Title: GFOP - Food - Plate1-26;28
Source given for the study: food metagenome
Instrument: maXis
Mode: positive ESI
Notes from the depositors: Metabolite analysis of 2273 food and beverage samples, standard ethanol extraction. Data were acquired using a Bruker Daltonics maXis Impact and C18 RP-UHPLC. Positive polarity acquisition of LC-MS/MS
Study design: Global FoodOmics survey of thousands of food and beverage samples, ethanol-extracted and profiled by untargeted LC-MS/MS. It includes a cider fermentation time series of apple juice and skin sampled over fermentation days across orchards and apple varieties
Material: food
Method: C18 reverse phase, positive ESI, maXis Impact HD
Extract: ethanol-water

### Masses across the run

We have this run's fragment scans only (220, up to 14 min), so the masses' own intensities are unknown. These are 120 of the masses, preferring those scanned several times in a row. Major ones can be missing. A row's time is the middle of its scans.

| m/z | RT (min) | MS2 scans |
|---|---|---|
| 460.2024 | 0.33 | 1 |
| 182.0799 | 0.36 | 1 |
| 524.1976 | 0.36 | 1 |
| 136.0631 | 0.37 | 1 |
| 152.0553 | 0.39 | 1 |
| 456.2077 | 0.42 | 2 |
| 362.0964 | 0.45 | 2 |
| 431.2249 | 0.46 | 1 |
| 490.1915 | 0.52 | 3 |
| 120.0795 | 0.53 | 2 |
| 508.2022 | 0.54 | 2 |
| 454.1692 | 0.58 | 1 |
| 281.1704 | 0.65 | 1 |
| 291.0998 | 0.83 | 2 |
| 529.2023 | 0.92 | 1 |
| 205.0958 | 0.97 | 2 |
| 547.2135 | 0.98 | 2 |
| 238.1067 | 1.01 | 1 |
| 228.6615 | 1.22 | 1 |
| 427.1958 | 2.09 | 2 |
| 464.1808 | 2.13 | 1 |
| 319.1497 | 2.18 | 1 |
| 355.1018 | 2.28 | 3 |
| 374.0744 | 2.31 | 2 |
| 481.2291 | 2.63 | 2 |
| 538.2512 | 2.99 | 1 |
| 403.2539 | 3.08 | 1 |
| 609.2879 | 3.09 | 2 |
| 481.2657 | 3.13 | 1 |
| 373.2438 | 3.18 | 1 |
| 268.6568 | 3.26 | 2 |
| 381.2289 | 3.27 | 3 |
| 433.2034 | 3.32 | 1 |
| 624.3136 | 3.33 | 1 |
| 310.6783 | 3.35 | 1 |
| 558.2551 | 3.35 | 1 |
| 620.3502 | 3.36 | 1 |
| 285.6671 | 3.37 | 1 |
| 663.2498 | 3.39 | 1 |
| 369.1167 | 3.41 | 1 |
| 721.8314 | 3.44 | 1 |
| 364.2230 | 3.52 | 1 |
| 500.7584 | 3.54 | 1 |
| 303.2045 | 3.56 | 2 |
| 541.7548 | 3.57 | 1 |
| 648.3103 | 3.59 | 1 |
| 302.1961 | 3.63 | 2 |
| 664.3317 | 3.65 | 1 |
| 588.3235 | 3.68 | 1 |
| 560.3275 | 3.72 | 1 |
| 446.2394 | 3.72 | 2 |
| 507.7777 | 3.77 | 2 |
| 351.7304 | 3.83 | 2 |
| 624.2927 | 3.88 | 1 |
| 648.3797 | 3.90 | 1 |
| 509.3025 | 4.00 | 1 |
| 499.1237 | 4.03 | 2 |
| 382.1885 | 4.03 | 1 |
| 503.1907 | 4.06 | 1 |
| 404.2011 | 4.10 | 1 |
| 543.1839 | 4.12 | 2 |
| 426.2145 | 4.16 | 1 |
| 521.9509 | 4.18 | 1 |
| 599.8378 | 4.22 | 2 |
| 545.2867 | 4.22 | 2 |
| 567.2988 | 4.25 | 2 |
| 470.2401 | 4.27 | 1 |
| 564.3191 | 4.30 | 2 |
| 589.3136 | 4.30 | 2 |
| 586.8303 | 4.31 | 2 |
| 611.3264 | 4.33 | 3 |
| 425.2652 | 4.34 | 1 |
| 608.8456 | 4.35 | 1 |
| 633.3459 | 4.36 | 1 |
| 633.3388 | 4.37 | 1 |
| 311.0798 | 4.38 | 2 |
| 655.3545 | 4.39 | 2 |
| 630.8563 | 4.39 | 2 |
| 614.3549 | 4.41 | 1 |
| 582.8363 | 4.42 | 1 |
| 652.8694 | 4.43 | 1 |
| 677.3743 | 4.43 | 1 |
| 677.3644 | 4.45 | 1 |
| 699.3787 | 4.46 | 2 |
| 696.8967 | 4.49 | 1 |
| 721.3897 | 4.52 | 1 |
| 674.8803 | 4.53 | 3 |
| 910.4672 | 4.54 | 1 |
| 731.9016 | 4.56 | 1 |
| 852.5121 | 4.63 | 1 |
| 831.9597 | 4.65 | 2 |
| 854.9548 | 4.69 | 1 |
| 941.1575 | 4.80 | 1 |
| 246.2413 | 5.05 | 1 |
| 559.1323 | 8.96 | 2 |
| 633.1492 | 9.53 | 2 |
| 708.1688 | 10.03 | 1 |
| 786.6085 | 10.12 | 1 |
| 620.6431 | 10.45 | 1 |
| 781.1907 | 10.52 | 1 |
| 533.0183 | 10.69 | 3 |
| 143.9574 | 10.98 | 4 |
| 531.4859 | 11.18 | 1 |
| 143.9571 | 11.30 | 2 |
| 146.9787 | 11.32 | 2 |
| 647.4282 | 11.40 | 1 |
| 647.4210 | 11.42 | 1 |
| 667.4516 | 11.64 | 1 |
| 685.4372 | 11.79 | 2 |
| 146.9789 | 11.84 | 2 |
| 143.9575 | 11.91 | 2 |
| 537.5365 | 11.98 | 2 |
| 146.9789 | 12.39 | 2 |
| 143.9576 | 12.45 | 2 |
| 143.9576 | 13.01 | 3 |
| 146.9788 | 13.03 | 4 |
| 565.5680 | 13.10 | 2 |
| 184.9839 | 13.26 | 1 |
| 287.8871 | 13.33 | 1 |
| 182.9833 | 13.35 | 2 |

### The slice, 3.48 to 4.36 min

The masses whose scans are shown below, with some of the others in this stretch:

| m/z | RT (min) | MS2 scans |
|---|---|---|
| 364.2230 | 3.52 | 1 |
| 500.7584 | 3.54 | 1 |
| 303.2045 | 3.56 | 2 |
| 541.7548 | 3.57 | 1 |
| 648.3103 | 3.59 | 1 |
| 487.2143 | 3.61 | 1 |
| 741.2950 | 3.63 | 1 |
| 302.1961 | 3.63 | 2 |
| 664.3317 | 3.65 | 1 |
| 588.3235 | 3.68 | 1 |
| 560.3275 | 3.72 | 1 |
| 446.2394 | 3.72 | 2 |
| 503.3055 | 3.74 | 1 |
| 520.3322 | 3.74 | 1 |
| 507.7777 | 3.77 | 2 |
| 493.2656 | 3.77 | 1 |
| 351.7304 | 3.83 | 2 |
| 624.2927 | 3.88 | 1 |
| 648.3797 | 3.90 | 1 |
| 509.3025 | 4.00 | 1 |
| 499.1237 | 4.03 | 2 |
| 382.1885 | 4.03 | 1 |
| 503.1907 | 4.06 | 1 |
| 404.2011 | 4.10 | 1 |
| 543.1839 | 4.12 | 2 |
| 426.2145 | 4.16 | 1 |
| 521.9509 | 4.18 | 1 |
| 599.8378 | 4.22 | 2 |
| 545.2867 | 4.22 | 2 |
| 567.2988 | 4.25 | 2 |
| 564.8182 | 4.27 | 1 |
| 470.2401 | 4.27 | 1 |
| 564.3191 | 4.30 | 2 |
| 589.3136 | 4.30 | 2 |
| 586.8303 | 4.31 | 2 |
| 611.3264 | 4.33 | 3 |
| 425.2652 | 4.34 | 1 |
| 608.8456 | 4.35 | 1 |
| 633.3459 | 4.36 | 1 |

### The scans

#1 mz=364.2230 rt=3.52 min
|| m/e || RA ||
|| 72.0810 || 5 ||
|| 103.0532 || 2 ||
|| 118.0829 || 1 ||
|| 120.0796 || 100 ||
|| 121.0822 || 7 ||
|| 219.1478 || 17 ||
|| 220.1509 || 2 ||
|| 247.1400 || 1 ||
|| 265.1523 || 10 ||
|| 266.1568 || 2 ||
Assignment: C19H30N3O4+; most likely C19H29N3O4 as [M+H]+. No structure assigned. Confidence 0.96.
Peaks: 265.1523 C14H21N2O3+ (loss of C5H9NO) | 219.1478 C13H19N2O+ | 120.0796 C8H10N+ | 72.0810 C4H10N+
Structure candidates for C19H29N3O4 [M+H]+, most likely first: 0.14 Phe-Val-Val, CC(C)C(NC(=O)C(NC(=O)C(N)Cc1ccccc1)C(C)C)C(=O)O | 0.05 Val-Phe-Val, CC(C)C(N)C(=O)NC(Cc1ccccc1)C(=O)NC(C(=O)O)C(C)C | 0.81 none of these

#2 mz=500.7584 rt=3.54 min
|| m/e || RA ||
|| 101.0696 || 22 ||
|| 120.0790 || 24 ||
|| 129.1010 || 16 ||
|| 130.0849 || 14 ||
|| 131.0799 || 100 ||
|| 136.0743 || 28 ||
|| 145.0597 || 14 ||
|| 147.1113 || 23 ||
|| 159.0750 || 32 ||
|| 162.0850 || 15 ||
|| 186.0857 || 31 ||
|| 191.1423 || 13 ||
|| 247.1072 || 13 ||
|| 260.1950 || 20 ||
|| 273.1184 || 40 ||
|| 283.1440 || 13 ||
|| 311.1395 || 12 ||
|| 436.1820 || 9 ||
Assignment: Fragments with one fitting formula: 159.0750 C6H11N2O3+, 147.1113 C6H15N2O2+, 131.0799 C5H11N2O2+, 101.0696 C4H9N2O+.

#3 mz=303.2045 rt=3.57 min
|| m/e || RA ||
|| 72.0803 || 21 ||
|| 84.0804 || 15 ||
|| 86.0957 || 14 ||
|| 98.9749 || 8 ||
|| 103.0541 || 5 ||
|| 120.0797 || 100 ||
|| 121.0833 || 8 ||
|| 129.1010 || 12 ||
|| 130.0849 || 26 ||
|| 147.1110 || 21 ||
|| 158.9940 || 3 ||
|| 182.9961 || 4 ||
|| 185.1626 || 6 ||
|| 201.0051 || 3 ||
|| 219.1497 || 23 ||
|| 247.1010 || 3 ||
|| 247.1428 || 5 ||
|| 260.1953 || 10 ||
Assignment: Fragments with one fitting formula: 147.1110 C6H15N2O2+, 120.0797 C8H10N+, 103.0541 C8H7+, 86.0957 C5H12N+, 84.0804 C5H10N+, 72.0803 C4H10N+. Commonly read as 120.0797 (phenylalanine immonium), 84.0804 (lysine or pipecolate immonium), though other structures fit.

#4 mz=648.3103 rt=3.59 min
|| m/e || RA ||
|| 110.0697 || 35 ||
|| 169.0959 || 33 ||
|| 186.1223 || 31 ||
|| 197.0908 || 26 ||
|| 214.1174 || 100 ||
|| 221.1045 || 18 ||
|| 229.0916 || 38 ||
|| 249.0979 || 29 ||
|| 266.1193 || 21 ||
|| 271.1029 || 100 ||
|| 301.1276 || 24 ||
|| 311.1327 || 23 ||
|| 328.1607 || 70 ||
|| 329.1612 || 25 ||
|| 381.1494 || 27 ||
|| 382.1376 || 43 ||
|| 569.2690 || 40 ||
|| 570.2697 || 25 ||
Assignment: Fragments with one fitting formula: 110.0697 C5H8N3+. Commonly read as 110.0697 (histidine immonium), though other structures fit.

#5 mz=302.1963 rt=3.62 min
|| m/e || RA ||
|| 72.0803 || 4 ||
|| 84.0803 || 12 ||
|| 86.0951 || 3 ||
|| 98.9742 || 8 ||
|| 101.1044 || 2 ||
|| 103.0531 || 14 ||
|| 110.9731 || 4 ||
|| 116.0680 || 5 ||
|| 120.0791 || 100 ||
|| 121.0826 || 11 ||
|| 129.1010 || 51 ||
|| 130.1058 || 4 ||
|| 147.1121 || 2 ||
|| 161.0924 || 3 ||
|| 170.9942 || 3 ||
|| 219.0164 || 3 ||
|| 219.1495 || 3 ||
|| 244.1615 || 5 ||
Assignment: C15H28NO5+; most likely C15H27NO5 as [M+H]+. No structure assigned. This scan alone may not settle the call. Confidence 0.89.
Peaks: 120.0791 C8H10N+ | 103.0531 C8H7+ | 84.0803 C5H10N+

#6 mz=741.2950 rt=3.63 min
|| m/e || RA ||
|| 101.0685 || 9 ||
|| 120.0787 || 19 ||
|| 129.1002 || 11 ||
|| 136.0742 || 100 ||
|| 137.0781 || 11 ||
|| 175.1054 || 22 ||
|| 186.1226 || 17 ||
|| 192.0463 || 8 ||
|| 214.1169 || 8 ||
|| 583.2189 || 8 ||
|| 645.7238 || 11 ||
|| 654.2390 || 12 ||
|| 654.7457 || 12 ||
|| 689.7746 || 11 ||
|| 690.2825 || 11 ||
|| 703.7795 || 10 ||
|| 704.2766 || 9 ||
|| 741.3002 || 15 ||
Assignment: Unknown.

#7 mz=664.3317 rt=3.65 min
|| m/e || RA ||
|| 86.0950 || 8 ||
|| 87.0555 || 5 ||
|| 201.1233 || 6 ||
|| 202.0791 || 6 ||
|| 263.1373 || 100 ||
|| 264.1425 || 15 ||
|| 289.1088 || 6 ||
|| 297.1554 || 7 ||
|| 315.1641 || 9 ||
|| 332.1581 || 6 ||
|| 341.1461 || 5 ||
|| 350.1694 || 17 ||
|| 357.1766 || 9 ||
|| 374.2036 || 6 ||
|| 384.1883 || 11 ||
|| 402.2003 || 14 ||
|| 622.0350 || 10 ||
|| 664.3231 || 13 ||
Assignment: Fragments with one fitting formula: 87.0555 C3H7N2O+, 86.0950 C5H12N+.

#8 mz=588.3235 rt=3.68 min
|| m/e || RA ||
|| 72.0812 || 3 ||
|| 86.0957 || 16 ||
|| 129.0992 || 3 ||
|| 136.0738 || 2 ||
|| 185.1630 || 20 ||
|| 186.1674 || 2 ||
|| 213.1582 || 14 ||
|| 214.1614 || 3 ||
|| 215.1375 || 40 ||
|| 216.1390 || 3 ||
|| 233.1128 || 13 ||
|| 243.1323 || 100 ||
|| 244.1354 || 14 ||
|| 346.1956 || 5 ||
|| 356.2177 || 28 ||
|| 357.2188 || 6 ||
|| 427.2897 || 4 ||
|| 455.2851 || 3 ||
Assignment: Tentatively CCC(C)C(NC(=O)C(N)CCC(=O)O)C(=O)NC(CC(C)C)C(=O)NC(CC(=O)O)C(=O)NC(C(=O)O)C(C)C or a related isomer (C26H45N5O10, [M+H]+). Confidence 0.51.
Peaks: 427.2897 C21H39N4O5+ | 356.2177 C19H32O6+• | 346.1956 C15H28N3O6+ | 243.1323 C11H19N2O4+ | 233.1128 C9H17N2O5+ | 215.1375 C10H19N2O3+ | 213.1582 C11H21N2O2+ | 185.1630 C10H21N2O+ | 86.0957 C5H12N+

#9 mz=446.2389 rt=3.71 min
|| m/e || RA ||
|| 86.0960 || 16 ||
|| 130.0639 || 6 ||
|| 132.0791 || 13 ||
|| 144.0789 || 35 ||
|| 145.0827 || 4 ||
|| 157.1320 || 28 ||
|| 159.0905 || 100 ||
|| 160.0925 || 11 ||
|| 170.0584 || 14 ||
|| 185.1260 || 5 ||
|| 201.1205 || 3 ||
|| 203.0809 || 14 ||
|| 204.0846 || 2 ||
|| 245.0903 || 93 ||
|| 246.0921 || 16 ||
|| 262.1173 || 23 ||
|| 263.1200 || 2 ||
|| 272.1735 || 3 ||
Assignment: C22H32N5O5+; most likely C22H31N5O5 as [M+H]+. No structure assigned. Confidence 1.00. Class: Polypeptides.
Peaks: 262.1173 C13H16N3O3+ | 245.0903 C13H13N2O3+ | 203.0809 C11H11N2O2+ | 185.1260 C9H17N2O2+ | 170.0584 C11H8NO+ | 159.0905 C10H11N2+ | 157.1320 C8H17N2O+ | 144.0789 C10H10N+ | 132.0791 C9H10N+ | 130.0639 C9H8N+ | 86.0960 C5H12N+
Structure candidates for C22H31N5O5 [M+H]+, most likely first: 0.07 CC(C)CC(NC(=O)C(C)N)C(=O)NC(Cc1c[nH]c2ccccc12)C(=O)NCC(=O)O (in silico) | 0.03 CCC(C)C(NC(=O)C(C)N)C(=O)NC(Cc1c[nH]c2ccccc12)C(=O)NCC(=O)O (in silico) | 0.90 none of these

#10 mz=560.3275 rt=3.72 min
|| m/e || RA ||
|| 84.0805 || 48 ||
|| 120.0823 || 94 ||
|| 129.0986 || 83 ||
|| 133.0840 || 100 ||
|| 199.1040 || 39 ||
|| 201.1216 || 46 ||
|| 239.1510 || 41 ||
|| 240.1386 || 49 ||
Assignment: The ion is C24H50NO13+. This scan alone may not settle the call.

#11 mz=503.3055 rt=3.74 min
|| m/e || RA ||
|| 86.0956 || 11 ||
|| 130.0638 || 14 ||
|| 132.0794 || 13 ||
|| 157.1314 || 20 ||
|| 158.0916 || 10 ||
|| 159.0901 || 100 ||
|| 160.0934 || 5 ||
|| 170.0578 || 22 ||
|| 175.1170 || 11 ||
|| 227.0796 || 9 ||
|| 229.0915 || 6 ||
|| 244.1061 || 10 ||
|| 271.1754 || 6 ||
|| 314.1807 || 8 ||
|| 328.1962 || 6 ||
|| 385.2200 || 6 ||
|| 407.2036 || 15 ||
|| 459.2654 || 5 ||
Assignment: Fragments with one fitting formula: 159.0901 C10H11N2+, 132.0794 C9H10N+, 130.0638 C9H8N+, 86.0956 C5H12N+. Commonly read as 159.0901 (tryptophan immonium), though other structures fit.

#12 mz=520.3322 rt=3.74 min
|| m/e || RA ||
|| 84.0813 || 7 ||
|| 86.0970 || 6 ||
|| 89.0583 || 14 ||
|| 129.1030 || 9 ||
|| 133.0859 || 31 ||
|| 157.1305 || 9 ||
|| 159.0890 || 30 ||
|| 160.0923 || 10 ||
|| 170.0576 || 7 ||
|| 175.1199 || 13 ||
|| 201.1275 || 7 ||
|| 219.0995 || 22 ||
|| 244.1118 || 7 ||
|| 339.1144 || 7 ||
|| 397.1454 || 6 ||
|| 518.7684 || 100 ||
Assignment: The ion is C22H50NO12+. This scan alone may not settle the call.

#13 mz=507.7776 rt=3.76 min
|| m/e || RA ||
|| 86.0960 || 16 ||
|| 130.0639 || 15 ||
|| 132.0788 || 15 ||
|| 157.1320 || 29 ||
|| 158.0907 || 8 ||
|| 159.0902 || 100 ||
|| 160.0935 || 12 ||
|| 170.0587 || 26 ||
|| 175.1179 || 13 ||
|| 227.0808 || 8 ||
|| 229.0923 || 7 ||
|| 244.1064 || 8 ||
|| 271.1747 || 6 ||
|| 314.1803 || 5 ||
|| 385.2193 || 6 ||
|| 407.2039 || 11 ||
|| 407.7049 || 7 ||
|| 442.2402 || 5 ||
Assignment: Fragments with one fitting formula: 159.0902 C10H11N2+, 158.0907 C6H12N3O2+, 130.0639 C9H8N+, 86.0960 C5H12N+. Commonly read as 159.0902 (tryptophan immonium), 86.0960 (leucine or isoleucine immonium), though other structures fit.

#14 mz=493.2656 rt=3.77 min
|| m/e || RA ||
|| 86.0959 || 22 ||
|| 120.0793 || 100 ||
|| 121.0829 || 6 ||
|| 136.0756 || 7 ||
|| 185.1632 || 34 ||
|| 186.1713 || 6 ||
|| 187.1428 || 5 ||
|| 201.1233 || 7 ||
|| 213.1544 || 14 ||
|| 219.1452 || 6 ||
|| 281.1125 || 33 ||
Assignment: Fragments with one fitting formula: 136.0756 C8H10NO+, 120.0793 C8H10N+, 86.0959 C5H12N+. Commonly read as 120.0793 (phenylalanine immonium), 86.0959 (leucine or isoleucine immonium), though other structures fit.

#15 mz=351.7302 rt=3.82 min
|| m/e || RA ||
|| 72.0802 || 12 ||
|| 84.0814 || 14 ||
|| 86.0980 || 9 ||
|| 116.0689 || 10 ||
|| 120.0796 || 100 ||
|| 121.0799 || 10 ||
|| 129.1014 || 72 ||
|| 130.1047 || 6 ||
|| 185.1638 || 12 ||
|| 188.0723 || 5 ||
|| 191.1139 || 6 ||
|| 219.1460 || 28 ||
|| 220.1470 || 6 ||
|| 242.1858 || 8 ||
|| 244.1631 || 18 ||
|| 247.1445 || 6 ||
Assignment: Fragments with one fitting formula: 120.0796 C8H10N+, 116.0689 C5H10NO2+, 72.0802 C4H10N+. Commonly read as 120.0796 (phenylalanine immonium), though other structures fit.

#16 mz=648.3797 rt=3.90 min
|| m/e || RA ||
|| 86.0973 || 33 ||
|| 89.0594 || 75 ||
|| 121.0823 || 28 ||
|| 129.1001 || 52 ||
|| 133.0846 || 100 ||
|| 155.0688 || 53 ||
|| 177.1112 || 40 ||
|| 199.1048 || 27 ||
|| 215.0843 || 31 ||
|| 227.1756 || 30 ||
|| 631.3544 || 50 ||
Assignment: C28H58NO15+; most likely C28H54O15 as [M+NH4]+. No structure assigned. This scan alone may not settle the call. Confidence 0.88.
Peaks: 215.0843 C17H11+ | 177.1112 C8H17O4+ | 155.0688 C8H11O3+ | 133.0846 C6H13O3+ | 89.0594 C4H9O2+
Structure candidates for C28H54O15 [M+NH4]+, most likely first: 0.07 OCCOCCOCCOCCOCCOCCOC1COC2C(OCCOCCOCCOCCOCCO)COC12 (in silico) | 0.04 O=C(O)CCCCC(=O)OCCOCCOCCOCCOCCOCCOCCOCCOCCOCCOCCO | 0.89 none of these

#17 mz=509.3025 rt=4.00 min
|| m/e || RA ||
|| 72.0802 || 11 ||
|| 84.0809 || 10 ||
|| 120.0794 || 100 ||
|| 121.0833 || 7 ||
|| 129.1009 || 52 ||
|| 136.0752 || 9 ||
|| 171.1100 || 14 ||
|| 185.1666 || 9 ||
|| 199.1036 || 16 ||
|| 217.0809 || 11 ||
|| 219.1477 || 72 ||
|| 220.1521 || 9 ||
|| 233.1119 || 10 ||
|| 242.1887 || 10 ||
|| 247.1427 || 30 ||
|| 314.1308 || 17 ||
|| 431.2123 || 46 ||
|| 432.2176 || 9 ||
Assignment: Fragments with one fitting formula: 136.0752 C8H10NO+, 120.0794 C8H10N+, 84.0809 C5H10N+, 72.0802 C4H10N+. Commonly read as 120.0794 (phenylalanine immonium), though other structures fit.

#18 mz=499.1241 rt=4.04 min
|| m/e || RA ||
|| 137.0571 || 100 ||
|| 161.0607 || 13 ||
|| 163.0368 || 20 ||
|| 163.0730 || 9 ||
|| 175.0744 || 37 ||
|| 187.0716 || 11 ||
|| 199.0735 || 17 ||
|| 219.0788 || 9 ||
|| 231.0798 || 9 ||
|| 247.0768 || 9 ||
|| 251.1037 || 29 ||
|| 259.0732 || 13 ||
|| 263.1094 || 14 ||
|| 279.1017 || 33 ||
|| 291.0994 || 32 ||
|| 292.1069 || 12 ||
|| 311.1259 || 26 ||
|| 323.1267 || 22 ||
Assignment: The ion is C25H23O11+. Confidence 0.98. Class: Organooxygen compounds. This scan alone may not settle the call.
Peaks: 323.1267 C20H19O4+ | 311.1259 C19H19O4+ | 292.1069 C19H16O3+• | 291.0994 C19H15O3+ | 259.0732 C18H11O2+ | 251.1037 C17H15O2+ | 231.0798 C17H11O+ | 219.0788 C16H11O+ | 199.0735 C13H11O2+ | 175.0744 C11H11O2+ | 163.0730 C10H11O2+ | 163.0368 C9H7O3+

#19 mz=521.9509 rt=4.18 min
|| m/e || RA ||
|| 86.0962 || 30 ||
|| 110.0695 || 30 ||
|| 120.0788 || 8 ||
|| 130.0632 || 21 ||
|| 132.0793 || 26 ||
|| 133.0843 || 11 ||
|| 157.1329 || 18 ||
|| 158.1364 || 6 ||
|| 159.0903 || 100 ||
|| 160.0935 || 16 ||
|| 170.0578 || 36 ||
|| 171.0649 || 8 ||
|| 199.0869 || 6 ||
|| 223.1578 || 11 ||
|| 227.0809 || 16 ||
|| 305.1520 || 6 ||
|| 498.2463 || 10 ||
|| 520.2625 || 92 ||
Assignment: Fragments with one fitting formula: 159.0903 C10H11N2+, 157.1329 C8H17N2O+, 132.0793 C9H10N+, 86.0962 C5H12N+. Commonly read as 159.0903 (tryptophan immonium), 86.0962 (leucine or isoleucine immonium), though other structures fit.

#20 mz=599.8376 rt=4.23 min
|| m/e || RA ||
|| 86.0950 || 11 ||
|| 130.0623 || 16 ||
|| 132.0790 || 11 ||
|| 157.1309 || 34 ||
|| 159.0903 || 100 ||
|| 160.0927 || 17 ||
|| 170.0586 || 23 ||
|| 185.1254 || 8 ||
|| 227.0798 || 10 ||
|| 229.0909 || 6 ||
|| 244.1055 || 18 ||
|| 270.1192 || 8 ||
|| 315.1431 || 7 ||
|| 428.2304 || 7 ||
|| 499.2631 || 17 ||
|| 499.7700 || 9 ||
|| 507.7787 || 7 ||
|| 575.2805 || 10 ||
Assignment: Fragments with one fitting formula: 159.0903 C10H11N2+, 132.0790 C9H10N+, 86.0950 C5H12N+. Commonly read as 159.0903 (tryptophan immonium), though other structures fit.

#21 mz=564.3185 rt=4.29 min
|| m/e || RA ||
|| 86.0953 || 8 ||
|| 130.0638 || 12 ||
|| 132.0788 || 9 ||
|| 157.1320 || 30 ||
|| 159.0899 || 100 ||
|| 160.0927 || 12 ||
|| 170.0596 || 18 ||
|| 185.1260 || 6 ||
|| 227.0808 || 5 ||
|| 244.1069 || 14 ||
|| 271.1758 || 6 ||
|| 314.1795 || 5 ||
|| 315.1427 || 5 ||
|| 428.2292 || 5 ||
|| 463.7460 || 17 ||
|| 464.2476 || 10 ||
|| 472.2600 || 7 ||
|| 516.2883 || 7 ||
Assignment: Best ion formula, uncertain: C27H50NO9S+. The call may need more than this one scan.

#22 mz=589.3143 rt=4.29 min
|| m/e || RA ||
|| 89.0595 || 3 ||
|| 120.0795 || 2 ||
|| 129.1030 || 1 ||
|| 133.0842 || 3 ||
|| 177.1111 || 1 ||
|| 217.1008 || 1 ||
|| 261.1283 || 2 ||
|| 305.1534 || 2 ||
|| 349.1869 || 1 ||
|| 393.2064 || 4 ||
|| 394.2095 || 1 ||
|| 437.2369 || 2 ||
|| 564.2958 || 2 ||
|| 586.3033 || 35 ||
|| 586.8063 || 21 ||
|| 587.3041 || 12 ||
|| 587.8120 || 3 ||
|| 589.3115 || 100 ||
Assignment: Fragments with one fitting formula: 120.0795 C8H10N+, 89.0595 C4H9O2+.

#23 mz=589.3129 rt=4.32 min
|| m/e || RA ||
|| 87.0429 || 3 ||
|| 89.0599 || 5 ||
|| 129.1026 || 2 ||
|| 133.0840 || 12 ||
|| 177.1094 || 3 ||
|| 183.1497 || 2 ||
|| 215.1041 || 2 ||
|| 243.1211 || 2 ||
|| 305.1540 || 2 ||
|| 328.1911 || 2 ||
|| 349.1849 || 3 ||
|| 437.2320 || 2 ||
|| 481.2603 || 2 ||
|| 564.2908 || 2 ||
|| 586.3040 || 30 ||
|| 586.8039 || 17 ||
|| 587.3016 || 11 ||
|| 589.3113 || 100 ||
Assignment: Fragments with one fitting formula: 89.0599 C4H9O2+, 87.0429 C4H7O2+. Commonly read as 89.0599 (polyethylene glycol unit), though other structures fit.

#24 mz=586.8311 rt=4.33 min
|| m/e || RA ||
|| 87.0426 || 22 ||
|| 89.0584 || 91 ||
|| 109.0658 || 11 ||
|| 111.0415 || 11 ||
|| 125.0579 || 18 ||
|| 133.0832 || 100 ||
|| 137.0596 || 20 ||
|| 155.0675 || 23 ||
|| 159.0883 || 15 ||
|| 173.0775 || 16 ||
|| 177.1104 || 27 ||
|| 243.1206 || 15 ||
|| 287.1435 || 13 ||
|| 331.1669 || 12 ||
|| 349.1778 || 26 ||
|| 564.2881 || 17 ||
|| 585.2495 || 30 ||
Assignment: Fragments with one fitting formula: 137.0596 C8H9O2+, 89.0584 C4H9O2+, 87.0426 C4H7O2+. Commonly read as 89.0584 (polyethylene glycol unit), though other structures fit.

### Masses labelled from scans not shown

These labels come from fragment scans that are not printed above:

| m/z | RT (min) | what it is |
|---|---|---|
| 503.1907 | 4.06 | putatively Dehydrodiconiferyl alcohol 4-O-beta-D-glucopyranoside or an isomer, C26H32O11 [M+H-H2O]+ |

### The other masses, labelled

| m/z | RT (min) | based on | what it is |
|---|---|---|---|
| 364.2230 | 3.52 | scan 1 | probably C19H29N3O4 [M+H]+ |
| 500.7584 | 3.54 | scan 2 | unassigned |
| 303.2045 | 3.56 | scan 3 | unassigned |
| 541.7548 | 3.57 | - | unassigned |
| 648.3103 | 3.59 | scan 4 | unassigned |
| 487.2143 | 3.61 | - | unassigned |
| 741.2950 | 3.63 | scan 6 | unassigned |
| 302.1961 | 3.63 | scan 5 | probably C15H27NO5 [M+H]+ |
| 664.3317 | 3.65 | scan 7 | unassigned |
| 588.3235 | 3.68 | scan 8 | tentatively CCC(C)C(NC(=O)C(N)CCC(=O)O)C(=O)NC(CC(C)C)C(=O)NC(CC(=O)O)C(=O)NC(C(=O)O)C(C)C or an isomer, C26H45N5O10 [M+H]+ |
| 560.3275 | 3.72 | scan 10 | probably C24H50NO13+ |
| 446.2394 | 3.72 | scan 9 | probably C22H31N5O5 [M+H]+ |
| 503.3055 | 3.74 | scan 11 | unassigned |
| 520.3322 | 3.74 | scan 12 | probably C22H50NO12+ |
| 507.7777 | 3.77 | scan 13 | unassigned |
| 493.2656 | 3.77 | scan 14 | unassigned |
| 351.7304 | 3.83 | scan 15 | unassigned |
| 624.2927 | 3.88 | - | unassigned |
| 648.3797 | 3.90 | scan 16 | probably C28H54O15 [M+NH4]+ |
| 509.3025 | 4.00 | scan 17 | unassigned |
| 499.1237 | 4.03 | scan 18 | probably C25H23O11+ |
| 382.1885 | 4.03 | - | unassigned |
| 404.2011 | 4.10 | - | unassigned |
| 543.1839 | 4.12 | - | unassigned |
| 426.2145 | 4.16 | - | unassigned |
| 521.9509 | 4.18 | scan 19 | unassigned |
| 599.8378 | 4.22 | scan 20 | unassigned |
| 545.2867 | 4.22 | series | probably an ethoxylated polymer, in a series with steps of C2H4O |
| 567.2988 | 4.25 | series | probably an ethoxylated polymer, in a series with steps of C2H4O |
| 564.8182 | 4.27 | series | probably an ethoxylated polymer, in a series with steps of C2H4O |
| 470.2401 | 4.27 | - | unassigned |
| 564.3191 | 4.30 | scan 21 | tentatively C27H50NO9S+ |
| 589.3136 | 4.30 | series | probably an ethoxylated polymer, in a series with steps of C2H4O |
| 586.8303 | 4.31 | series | probably an ethoxylated polymer, in a series with steps of C2H4O |
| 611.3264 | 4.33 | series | probably an ethoxylated polymer, in a series with steps of C2H4O |
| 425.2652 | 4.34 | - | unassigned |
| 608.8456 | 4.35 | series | probably an ethoxylated polymer, in a series with steps of C2H4O |
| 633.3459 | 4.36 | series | probably an ethoxylated polymer, in a series with steps of C2H4O |